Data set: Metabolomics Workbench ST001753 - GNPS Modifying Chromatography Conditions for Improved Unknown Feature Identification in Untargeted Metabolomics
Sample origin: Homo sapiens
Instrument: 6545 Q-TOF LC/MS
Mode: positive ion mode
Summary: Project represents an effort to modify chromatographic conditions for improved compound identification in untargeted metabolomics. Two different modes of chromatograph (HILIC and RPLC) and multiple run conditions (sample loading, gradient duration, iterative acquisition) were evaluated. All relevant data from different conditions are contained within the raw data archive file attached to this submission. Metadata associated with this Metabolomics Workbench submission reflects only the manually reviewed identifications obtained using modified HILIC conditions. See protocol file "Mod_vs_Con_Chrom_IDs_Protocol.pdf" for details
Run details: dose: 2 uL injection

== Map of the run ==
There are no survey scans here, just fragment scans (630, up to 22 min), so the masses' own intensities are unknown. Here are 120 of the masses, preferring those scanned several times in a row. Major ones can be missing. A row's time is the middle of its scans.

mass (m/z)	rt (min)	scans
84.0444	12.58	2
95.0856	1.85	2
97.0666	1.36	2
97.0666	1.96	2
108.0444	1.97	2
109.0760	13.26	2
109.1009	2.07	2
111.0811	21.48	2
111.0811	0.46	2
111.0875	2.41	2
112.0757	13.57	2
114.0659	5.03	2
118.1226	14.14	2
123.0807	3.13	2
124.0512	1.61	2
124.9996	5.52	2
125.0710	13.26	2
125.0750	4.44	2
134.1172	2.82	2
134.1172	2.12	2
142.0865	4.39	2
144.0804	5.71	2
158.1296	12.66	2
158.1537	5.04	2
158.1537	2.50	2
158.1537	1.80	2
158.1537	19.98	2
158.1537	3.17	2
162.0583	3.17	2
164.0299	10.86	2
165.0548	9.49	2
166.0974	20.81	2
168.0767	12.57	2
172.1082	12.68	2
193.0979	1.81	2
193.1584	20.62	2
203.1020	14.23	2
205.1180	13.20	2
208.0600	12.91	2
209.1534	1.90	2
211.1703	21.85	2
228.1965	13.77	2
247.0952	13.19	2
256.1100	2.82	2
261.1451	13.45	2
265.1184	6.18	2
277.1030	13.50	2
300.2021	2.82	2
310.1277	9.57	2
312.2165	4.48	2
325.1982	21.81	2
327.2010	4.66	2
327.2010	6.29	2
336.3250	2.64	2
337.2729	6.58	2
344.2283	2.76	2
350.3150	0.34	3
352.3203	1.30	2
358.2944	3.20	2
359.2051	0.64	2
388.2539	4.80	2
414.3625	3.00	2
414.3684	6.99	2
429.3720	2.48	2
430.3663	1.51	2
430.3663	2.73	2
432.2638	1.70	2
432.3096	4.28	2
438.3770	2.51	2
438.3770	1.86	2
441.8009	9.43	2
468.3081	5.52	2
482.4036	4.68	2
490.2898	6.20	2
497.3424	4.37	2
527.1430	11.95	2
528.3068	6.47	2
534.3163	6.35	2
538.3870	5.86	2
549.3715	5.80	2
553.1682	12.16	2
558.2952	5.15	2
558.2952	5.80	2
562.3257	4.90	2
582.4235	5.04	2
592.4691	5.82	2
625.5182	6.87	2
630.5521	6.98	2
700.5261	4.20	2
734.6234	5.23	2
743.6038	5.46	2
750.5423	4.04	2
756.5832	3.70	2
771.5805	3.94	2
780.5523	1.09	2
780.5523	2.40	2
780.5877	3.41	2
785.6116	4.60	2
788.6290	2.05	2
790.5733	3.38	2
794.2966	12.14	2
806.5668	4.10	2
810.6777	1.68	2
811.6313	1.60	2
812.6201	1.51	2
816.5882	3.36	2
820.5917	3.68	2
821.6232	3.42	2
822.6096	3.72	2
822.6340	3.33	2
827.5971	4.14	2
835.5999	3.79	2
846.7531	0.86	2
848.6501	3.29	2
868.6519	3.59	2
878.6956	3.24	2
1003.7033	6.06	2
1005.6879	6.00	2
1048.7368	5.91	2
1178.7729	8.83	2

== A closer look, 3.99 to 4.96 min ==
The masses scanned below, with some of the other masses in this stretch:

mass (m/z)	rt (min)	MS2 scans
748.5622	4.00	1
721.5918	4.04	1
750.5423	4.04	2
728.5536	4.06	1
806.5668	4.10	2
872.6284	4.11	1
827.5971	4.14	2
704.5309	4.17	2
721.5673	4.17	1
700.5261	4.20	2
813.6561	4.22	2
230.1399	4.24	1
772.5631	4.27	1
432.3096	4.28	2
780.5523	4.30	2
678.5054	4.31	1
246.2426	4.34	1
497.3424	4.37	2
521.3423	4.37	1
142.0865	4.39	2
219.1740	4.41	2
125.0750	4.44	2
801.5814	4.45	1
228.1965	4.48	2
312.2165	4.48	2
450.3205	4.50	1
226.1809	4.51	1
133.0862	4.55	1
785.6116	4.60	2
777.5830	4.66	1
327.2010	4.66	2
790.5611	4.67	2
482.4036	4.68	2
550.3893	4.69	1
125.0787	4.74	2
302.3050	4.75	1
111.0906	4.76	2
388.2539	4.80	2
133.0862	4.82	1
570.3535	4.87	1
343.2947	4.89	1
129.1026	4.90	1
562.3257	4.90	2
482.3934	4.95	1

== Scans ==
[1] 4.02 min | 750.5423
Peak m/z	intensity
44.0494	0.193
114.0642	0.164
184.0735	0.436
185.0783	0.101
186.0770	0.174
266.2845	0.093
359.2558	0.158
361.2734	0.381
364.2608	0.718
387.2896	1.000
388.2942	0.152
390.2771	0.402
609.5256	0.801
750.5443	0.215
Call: Composition C43H77NO7P+; not identified further. (p = 1.00) Likely class: Glycerophospholipids.

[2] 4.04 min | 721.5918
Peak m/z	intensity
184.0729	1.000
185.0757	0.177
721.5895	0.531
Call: Ion C39H82N2O7P+, likely [M+H]+ of C39H81N2O7P; structure open. (p = 0.73)

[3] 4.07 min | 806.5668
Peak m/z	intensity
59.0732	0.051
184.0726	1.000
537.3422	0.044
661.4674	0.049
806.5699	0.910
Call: PC 38:6, C46H80NO8P, [M+H]+; phosphatidylcholine by its class-specific fragments. Sum composition; the individual chains are not resolved.

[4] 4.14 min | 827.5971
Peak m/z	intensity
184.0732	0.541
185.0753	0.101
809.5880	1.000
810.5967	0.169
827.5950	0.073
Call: Losses from the precursor: H2O to 809.5880. A weak lead: PC 38:4;O, C46H84NO9P, [M+H]+. What was isolated is the M+1 isotope of that ion. (p = 0.56)

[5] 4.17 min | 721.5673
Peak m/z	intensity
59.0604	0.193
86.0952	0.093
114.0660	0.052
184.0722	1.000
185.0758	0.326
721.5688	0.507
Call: Low-mass fragments fit 86.0952 C5H12N+, 59.0604 C2H7N2+.

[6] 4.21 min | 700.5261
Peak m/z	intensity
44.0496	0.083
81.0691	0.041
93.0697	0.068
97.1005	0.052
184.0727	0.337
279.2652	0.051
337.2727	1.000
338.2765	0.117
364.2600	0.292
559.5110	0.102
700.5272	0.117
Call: Composition C39H75NO7P+; not identified further. (p = 1.00) Likely class: Glycerophospholipids.

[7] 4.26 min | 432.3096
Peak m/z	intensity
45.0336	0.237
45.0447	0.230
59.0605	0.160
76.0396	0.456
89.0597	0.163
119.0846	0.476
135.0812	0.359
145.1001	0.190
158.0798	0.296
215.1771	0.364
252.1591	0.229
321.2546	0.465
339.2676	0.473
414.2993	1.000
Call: Glycoursodeoxycholic acid, CC(CCC(=O)NCC(=O)O)C1CCC2C3C(O)CC4CC(O)CCC4(C)C3CCC12C or a close isomer (C26H43NO5, [M+H-H2O]+). (p = 0.93). Likely class: Steroids and steroid derivatives.
Possible structures (probability):
- Glycoursodeoxycholic acid, CC(CCC(=O)NCC(=O)O)C1CCC2C3C(O)CC4CC(O)CCC4(C)C3CCC12C as [M+H-H2O]+ (27%)
- CC(CCC(=O)NCC(=O)O)C1CCC2C3CC=C4CC(O)CCC4(C)C3CCC12C as [M+H]+ (8%)
- Glycohyodeoxycholic acid, CC(CCC(=O)NCC(=O)O)C1CCC2C3CC(O)C4CC(O)CCC4(C)C3CCC12C as [M+H-H2O]+ (7%)
- glycodeoxycholic acid, CC(CCC(=O)NCC(=O)O)C1CCC2C3CCC4CC(O)CCC4(C)C3CC(O)C12C as [M+H-H2O]+ (4%)
- none of these (54%)

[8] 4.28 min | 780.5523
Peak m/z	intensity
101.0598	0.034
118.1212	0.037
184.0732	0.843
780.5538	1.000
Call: Fragments are those of a phosphatidylcholine. Mass fits PC 36:5, C44H78NO8P, as [M+H]+.

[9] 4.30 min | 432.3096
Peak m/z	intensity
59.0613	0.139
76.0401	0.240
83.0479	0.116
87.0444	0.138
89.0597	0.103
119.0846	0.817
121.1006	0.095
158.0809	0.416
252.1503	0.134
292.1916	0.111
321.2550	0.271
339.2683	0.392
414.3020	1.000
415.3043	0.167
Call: Composition C26H42NO4+; not identified further. (p = 0.98) Likely class: Steroids and steroid derivatives.

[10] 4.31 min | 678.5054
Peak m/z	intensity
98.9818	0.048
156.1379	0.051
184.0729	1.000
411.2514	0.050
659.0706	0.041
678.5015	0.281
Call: Peaks explained: 184.0729 C5H15NO4P+, 156.1379 C9H18NO+. [M+H]+ of PC 28:0, C36H72NO8P (rule-based lipid annotation).

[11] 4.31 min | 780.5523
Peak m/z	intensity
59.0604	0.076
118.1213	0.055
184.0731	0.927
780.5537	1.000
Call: Fragment formulas: 184.0731 C5H15NO4P+, 118.1213 C6H16NO+. Ion C44H79NO8P+, likely [M+H]+ of C44H78NO8P; structure open. (p = 0.96) Likely class: Glycerophospholipids.

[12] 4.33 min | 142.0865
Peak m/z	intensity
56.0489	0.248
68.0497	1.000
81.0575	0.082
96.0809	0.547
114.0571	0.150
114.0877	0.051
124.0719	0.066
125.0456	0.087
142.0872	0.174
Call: Composition C7H12NO2+; not identified further. (p = 1.00) Likely class: Carboxylic acids and derivatives.

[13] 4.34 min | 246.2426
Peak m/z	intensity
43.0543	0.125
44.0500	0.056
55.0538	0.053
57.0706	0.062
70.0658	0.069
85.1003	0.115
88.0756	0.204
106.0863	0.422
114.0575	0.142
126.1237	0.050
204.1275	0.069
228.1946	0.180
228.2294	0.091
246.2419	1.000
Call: Ion C14H32NO2+, likely [M+H]+ of C14H31NO2; structure open. (p = 0.97).
Possible structures (probability):
- 2-[decyl(2-hydroxyethyl)amino]ethanol, CCCCCCCCCCN(CCO)CCO as [M+H]+ (34%)
- Myristic acid, CCCCCCCCCCCCCC(=O)O as [M+NH4]+ (8%)
- none of these (58%)

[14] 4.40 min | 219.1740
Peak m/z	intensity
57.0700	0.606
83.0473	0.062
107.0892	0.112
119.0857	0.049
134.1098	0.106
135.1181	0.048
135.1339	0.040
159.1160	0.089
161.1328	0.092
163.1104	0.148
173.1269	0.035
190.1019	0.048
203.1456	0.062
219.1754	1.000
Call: Composition C15H23O+; not identified further. (p = 0.97)

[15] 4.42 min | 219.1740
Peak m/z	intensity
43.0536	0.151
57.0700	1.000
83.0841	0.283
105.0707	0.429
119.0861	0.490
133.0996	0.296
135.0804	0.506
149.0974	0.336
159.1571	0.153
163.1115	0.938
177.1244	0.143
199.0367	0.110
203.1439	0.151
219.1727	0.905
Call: Ion C15H23O+, likely [M+H]+ of C15H22O; structure open. (p = 0.91).
Possible structures for C15H22O [M+H]+ (probability):
- 3,5-Di-tert-butylbenzaldehyde, CC(C)(C)c1cc(C=O)cc(C(C)(C)C)c1 (28%)
- none of these (72%)

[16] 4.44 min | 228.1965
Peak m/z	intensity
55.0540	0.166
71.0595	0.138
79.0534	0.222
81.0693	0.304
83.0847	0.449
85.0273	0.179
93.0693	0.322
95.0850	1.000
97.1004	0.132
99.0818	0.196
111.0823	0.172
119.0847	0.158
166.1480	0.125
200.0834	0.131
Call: Assigned product ions: 95.0850 C7H11+, 93.0693 C7H9+, 83.0847 C6H11+. Composition C13H26NO2+; not identified further. (p = 0.99)

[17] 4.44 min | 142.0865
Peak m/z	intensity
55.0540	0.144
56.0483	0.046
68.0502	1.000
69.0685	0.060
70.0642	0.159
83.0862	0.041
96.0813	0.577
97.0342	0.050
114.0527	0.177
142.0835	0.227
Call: Composition C7H12NO2+; not identified further. (p = 1.00) Likely class: Carboxylic acids and derivatives.

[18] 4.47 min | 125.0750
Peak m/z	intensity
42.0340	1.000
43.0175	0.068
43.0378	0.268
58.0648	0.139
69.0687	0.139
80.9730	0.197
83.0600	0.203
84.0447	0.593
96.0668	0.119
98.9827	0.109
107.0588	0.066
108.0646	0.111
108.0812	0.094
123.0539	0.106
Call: Unknown.

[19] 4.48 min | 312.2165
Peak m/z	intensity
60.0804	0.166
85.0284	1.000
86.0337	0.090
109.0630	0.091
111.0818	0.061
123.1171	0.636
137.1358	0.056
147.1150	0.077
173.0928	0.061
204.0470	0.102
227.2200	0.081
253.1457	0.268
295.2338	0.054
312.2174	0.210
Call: Peaks explained: 123.1171 C9H15+, 85.0284 C4H5O2+, 60.0804 C3H10N+. acylcarnitine; CAR 10:2; C17H29NO4; [M+H]+.

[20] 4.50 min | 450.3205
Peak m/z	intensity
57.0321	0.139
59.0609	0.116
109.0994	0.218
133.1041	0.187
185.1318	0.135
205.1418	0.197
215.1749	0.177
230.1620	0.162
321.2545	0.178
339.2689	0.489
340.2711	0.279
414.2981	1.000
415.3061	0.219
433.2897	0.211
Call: Losses from the precursor: 2 H2O to 414.2981. [M+H]+ of C26H43NO5; probably glycodeoxycholic acid, CC(CCC(=O)NCC(=O)O)C1CCC2C3CCC4CC(O)CCC4(C)C3CC(O)C12C or a near isomer. (p = 0.89). Likely class: Steroids and steroid derivatives.
Possible structures for C26H43NO5 [M+H]+ (probability):
- glycodeoxycholic acid, CC(CCC(=O)NCC(=O)O)C1CCC2C3CCC4CC(O)CCC4(C)C3CC(O)C12C (26%)
- none of these (74%)

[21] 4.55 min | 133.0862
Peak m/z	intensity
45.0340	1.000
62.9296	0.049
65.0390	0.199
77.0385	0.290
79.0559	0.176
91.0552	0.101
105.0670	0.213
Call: Fragment formulas: 65.0390 C5H5+, 45.0340 C2H5O+. Ion C6H13O3+, likely [M+H]+ of C6H12O3; structure open. (p = 0.83).
Possible structures for C6H12O3 [M+H]+ (probability):
- Paraldehyde, CC1OC(C)OC(C)O1 (35%)
- none of these (65%)

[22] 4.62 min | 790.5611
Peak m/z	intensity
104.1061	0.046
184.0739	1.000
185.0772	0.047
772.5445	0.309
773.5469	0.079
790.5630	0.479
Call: Peaks explained: 772.5445 C42H79NO9P+, 184.0739 C5H15NO4P+, 104.1061 C5H14NO+. Likely the lipid PC 34:2;O2 (C42H80NO10P, [M+H]+). (p = 0.71)

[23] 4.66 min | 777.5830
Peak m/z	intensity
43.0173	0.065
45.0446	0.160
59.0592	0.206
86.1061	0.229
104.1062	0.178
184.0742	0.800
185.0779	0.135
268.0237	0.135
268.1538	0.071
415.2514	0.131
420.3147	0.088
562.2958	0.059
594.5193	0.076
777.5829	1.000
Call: Low-mass fragments fit 104.1062 C5H14NO+, 59.0592 C2H7N2+, 43.0173 C2H3O+. Possible markers: 104.1062 (choline).

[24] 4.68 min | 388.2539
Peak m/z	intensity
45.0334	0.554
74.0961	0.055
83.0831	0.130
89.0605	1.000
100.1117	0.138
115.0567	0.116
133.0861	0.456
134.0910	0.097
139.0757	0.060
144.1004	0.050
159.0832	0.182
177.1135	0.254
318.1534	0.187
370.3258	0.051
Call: Fragment formulas: 89.0605 C4H9O2+, 45.0334 C2H5O+. Composition C16H38NO9+; not identified further. (p = 0.99) Likely class: Organooxygen compounds.

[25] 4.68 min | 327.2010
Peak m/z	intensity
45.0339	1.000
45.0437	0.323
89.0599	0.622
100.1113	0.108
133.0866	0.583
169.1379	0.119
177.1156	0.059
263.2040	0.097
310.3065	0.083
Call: Tentatively heptaethylene glycol, OCCOCCOCCOCCOCCOCCOCCO (C14H30O8, [M+H]+). Another ion of the same compound would help confirm this. (p = 0.55)

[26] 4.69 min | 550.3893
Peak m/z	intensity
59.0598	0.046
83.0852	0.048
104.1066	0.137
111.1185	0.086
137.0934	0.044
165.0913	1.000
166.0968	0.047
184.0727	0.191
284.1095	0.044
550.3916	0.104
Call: Tentative composition C28H57NO7P+. (p = 0.89) Likely class: Glycerophospholipids.

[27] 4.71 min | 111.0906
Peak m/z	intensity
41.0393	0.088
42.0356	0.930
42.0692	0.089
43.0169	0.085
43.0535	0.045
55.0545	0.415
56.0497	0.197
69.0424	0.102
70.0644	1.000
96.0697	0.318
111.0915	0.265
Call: Composition C6H11N2+; not identified further. (p = 0.91)

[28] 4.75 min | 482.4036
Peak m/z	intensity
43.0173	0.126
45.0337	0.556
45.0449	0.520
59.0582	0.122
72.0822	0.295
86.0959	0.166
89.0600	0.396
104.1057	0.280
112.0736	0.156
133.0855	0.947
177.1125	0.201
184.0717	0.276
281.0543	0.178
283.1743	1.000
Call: Fragment formulas: 283.1743 C12H27O7+, 45.0337 C2H5O+, 43.0173 C2H3O+. Tentative composition C25H56NO7+. (p = 0.85)

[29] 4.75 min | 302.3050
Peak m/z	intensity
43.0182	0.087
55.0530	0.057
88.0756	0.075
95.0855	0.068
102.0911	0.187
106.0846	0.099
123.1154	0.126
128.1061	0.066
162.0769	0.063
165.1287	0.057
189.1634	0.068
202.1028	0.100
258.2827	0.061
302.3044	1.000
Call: Peaks explained: 123.1154 C9H15+, 102.0911 C5H12NO+, 88.0756 C4H10NO+, 43.0182 C2H3O+. Tentative composition C18H40NO2+.

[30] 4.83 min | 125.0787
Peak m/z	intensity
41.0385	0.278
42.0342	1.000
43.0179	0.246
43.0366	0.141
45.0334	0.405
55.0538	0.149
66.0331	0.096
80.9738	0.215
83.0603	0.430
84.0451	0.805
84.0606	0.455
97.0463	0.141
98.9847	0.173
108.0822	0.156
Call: Losses from the precursor: C2H4 to 97.0463. Low-mass fragments fit 42.0342 C2H4N+.

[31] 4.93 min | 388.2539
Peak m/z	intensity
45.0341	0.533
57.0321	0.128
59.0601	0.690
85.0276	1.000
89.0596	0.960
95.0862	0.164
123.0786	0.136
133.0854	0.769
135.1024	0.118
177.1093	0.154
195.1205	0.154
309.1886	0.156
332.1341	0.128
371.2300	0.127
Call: Fragment formulas: 133.0854 C6H13O3+, 89.0596 C4H9O2+, 85.0276 C4H5O2+. [M+NH4]+ of C16H34O9, probably Octaethylene glycol, OCCOCCOCCOCCOCCOCCOCCOCCO. (p = 0.82).
Possible structures for C16H34O9 [M+NH4]+ (probability):
- Octaethylene glycol, OCCOCCOCCOCCOCCOCCOCCOCCO (82%)
- none of these (18%)

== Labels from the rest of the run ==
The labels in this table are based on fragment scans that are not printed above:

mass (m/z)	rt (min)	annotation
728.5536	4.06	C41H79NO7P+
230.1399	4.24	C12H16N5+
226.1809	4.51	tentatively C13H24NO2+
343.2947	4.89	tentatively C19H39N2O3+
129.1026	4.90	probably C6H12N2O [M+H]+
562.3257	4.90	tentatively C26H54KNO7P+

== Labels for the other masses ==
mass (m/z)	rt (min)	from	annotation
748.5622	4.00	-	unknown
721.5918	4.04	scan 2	probably C39H81N2O7P [M+H]+
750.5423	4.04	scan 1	C43H77NO7P+
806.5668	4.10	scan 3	PC 38:6, C46H80NO8P [M+H]+
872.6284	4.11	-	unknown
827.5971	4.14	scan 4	perhaps an isotope peak of C46H85NO9P+
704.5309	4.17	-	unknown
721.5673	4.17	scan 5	unknown
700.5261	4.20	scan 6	C39H75NO7P+
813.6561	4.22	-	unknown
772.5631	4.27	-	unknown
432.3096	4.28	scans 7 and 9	Glycoursodeoxycholic acid or an isomer, C26H43NO5 [M+H-H2O]+
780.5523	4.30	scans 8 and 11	PC 36:5, C44H78NO8P [M+H]+
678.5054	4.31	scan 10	PC 28:0, C36H72NO8P [M+H]+
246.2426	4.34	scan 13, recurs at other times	probably C14H31NO2 [M+H]+ (perhaps background, or a peak's tail)
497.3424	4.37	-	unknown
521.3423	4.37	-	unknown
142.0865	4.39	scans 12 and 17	C7H12NO2+
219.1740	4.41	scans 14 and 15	probably C15H22O [M+H]+
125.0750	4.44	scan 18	unknown
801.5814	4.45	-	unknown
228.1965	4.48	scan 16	C13H26NO2+
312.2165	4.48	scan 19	CAR 10:2, C17H29NO4 [M+H]+
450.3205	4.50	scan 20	likely glycodeoxycholic acid or an isomer, C26H43NO5 [M+H]+
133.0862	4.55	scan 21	probably C6H12O3 [M+H]+
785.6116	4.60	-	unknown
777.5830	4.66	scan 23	unknown
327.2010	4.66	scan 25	tentatively heptaethylene glycol, C14H30O8 [M+H]+, usually a lab contaminant
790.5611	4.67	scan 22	likely PC 34:2;O2, C42H80NO10P [M+H]+
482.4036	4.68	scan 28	tentatively C25H56NO7+
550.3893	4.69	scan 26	tentatively C28H57NO7P+
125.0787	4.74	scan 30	unknown
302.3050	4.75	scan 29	tentatively C18H40NO2+
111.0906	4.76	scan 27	C6H11N2+
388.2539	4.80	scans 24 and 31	likely Octaethylene glycol, C16H34O9 [M+NH4]+, usually a lab contaminant
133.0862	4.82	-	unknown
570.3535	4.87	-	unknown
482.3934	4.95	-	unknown